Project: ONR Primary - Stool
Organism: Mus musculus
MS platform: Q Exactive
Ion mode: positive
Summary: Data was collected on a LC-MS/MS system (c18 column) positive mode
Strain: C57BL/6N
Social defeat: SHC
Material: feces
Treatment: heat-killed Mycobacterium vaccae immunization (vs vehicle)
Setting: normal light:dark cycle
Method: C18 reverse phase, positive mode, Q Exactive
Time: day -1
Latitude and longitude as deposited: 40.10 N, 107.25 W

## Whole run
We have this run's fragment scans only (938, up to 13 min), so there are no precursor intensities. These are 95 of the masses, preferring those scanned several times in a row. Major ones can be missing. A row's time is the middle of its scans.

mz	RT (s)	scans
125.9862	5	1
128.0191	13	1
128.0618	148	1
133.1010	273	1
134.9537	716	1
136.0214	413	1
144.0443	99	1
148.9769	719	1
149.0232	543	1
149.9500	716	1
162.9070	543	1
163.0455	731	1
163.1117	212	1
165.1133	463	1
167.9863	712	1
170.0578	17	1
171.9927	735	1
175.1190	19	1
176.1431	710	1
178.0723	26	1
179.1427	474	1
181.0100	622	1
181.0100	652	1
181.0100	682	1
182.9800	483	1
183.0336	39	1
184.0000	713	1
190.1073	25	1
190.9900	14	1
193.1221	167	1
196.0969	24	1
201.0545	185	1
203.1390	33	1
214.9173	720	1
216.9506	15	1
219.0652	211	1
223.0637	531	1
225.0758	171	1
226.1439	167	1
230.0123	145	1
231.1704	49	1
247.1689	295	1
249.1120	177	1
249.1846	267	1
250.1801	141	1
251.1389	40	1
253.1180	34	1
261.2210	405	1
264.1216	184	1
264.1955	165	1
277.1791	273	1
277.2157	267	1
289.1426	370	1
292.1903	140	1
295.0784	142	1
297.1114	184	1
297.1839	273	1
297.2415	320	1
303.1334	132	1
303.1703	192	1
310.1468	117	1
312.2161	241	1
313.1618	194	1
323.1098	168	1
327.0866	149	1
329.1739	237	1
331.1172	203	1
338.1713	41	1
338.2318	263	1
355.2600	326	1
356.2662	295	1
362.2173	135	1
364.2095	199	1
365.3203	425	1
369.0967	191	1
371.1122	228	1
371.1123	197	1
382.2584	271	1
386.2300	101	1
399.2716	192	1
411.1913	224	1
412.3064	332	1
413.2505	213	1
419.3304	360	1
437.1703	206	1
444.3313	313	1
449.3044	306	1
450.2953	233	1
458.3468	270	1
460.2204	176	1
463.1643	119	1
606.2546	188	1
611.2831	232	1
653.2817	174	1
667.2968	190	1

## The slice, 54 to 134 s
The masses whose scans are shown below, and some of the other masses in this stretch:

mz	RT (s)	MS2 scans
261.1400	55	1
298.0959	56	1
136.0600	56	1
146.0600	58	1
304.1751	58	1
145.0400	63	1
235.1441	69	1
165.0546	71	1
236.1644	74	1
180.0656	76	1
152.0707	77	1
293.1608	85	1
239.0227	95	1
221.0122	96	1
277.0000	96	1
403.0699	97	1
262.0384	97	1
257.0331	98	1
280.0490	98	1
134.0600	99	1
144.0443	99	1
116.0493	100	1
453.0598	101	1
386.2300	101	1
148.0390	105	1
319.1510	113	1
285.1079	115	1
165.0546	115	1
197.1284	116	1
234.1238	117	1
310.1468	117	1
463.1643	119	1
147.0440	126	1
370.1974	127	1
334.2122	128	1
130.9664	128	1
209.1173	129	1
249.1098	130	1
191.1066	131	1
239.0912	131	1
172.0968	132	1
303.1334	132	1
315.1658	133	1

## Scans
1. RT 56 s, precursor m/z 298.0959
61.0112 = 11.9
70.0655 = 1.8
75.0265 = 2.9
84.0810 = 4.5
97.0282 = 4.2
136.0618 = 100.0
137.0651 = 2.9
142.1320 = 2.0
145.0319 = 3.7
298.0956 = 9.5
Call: Level 2: 5'-methylthioadenosine | C11H15N5O3S | [M+H]+ | CSCC1OC(n2cnc3c(N)ncnc32)C(O)C1O. Compound class: Nucleosides, nucleotides, and analogues / 5-deoxyribonucleosides.

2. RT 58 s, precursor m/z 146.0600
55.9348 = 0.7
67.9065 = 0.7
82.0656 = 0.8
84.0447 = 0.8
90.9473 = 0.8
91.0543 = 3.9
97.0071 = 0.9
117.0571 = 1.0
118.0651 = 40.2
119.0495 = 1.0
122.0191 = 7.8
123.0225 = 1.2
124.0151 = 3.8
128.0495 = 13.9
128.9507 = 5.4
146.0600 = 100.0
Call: The ion is C9H8NO+. Estimated probability 1.00.

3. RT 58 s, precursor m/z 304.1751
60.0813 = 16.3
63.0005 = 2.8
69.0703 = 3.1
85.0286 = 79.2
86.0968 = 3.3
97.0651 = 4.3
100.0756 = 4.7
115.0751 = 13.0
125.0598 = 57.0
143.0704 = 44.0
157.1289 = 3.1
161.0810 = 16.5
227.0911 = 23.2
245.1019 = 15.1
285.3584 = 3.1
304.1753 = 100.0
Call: acylcarnitine; CAR 7:1;O2; C14H25NO6; [M+H]+. The places of the oxygens and of any double bond are not determined.

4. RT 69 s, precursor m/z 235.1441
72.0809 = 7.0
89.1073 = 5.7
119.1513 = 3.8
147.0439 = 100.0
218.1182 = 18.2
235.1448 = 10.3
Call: Neutral losses: NH3 to 218.1182. [M+H]+ of C13H18N2O2, probably Coumaroyl putrescin, NCCCCNC(=O)C=Cc1ccc(O)cc1. Estimated probability 0.90.
Candidates for C13H18N2O2 [M+H]+, with the chance of each: Coumaroyl putrescin, NCCCCNC(=O)C=Cc1ccc(O)cc1, p=0.90; not listed, p=0.10

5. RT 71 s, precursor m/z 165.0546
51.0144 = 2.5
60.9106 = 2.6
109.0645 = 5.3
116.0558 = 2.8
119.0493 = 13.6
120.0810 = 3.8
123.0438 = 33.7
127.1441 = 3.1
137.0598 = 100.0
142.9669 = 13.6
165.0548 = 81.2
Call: The ion is C9H9O3+. Estimated probability 0.97.

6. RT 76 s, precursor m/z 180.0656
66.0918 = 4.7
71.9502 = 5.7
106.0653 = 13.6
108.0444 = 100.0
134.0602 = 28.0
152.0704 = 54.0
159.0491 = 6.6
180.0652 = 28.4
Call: The ion is C9H10NO3+. Estimated probability 1.00.
Candidates, with the chance of each: 2-[2-formyl-5-(hydroxymethyl)pyrrol-1-yl]propanoic acid, CC(C(=O)O)n1c(C=O)ccc1CO as [M+H-H2O]+ (in silico), p=0.17; CC1C(=O)OCc2ccc(C=O)n21 as [M+H]+, p=0.04; not listed, p=0.79

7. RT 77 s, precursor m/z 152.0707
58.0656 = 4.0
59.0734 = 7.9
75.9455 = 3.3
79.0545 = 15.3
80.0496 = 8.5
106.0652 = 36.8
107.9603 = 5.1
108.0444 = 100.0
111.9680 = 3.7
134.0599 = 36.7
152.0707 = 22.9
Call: The ion is C8H10NO2+. May be an in-source fragment. Estimated probability 1.00.

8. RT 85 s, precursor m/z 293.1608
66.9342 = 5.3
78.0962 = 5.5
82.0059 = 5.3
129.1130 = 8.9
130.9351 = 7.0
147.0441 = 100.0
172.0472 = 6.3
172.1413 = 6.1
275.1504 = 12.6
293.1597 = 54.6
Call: Likely formula C14H20N4O3 ([M+H]+, ion C14H21N4O3+). Estimated probability 0.92.
Candidates for C14H20N4O3 [M+H]+, with the chance of each: N=C(N)NCC(O)CCNC(=O)C=Cc1ccc(O)cc1, p=0.48; NC(N)=NCCC(O)CNC(=O)C=Cc1ccc(O)cc1, p=0.03; not listed, p=0.49

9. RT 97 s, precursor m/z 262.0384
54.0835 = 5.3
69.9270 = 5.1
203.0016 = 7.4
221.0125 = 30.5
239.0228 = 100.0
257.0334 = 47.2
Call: Reads as metal adduct ion. Estimated probability 0.54.

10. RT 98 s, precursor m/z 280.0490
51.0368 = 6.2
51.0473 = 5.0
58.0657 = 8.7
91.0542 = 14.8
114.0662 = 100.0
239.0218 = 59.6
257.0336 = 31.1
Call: Small ions: 114.0662 C4H8N3O+, 91.0542 C7H7+, 58.0657 C3H8N+.

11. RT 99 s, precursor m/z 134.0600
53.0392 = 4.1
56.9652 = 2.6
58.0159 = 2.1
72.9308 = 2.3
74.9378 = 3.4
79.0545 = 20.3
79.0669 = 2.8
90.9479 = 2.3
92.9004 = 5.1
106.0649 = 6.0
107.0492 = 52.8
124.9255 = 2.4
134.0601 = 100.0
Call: The ion is C8H8NO+. Estimated probability 1.00.

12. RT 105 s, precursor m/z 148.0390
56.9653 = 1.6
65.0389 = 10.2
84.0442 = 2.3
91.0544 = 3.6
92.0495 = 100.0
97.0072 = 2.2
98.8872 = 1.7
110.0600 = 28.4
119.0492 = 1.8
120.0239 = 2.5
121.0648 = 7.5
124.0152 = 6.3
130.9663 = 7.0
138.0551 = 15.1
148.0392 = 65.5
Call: The ion is C8H6NO2+. Estimated probability 1.00.

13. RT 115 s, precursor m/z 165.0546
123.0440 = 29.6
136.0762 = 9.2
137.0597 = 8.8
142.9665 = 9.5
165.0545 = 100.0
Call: The ion is C9H9O3+. Estimated probability 0.92.

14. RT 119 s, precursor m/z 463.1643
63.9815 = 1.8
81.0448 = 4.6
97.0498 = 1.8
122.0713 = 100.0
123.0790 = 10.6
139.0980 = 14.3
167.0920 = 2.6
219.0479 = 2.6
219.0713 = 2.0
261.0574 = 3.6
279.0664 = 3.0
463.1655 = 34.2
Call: Small ions: 139.0980 C6H11N4+, 122.0713 C6H8N3+. Candidate ion formulas, none certain: C21H27N4O6S+, score 0.26.

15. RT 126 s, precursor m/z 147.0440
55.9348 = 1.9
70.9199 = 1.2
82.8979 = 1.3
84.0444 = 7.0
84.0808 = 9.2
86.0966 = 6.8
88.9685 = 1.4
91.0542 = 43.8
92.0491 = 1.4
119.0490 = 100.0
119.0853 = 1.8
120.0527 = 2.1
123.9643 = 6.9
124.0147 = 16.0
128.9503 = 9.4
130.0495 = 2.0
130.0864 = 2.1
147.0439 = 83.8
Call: The ion is C9H7O2+. Estimated probability 1.00.

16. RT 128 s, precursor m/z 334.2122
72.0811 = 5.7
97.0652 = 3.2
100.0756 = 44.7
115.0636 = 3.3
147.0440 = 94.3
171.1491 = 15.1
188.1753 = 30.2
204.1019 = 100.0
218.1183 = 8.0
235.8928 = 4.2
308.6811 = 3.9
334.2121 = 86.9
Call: Likely formula C18H27N3O3 ([M+H]+, ion C18H28N3O3+). Estimated probability 0.95.
Candidates for C18H27N3O3 [M+H]+, with the chance of each: CC(=O)NCCCCNCCCNC(=O)C=Cc1ccc(O)cc1 (in silico), p=0.16; CC(=O)NCCCNCCCCNC(=O)C=Cc1ccc(O)cc1 (in silico), p=0.08; not listed, p=0.76

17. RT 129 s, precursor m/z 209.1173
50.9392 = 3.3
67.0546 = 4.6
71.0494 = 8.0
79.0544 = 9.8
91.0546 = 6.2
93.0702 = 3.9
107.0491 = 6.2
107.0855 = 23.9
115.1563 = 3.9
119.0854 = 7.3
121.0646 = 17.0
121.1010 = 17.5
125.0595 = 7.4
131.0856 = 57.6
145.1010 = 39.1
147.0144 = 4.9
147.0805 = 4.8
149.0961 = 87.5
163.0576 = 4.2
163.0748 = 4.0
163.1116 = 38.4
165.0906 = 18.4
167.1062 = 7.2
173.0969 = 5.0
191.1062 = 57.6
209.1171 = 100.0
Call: The ion is C12H17O3+. Estimated probability 1.00.

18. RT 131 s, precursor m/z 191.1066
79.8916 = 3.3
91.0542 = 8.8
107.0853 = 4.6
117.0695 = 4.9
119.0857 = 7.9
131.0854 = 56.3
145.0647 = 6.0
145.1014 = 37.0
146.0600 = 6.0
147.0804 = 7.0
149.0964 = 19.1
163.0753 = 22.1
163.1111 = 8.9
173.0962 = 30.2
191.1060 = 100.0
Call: The ion is C12H15O2+. Estimated probability 1.00.

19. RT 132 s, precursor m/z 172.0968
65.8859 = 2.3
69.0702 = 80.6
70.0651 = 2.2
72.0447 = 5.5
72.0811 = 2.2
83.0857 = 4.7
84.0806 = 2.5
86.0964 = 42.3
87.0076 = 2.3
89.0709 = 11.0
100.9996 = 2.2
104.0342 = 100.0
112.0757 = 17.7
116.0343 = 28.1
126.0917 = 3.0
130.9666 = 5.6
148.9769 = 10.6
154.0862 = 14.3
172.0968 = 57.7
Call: Likely formula C8H13NO3 ([M+H]+, ion C8H14NO3+). Estimated probability 0.72.

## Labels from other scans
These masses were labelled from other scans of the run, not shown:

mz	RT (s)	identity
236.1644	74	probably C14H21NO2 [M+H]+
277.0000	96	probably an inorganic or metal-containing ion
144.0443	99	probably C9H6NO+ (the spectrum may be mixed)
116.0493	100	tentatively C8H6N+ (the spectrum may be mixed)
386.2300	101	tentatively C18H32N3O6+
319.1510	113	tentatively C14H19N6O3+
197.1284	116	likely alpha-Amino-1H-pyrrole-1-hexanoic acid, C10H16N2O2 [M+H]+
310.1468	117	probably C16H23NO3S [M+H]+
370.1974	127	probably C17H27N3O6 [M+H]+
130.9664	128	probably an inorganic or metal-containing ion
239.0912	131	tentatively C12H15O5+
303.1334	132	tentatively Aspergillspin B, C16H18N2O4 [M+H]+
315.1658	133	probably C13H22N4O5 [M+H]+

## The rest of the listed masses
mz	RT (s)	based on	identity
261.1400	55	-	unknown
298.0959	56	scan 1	putatively 5'-methylthioadenosine, C11H15N5O3S [M+H]+
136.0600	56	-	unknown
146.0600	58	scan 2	C9H8NO+
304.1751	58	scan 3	CAR 7:1;O2, C14H25NO6 [M+H]+
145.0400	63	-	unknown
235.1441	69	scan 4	likely Coumaroyl putrescin, C13H18N2O2 [M+H]+
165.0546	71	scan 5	C9H9O3+
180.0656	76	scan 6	C9H10NO3+
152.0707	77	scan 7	C8H10NO2+
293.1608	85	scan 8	probably C14H20N4O3 [M+H]+
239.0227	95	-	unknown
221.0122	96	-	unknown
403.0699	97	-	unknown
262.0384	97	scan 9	probably a metal adduct ion
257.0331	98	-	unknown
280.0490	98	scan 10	unknown
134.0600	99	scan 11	C8H8NO+
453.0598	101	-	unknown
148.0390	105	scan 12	C8H6NO2+
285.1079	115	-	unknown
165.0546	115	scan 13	C9H9O3+
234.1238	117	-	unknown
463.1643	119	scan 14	unknown
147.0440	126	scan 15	C9H7O2+
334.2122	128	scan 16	probably C18H27N3O3 [M+H]+
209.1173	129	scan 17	C12H17O3+
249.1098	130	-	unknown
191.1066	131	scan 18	C12H15O2+
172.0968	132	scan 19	probably C8H13NO3 [M+H]+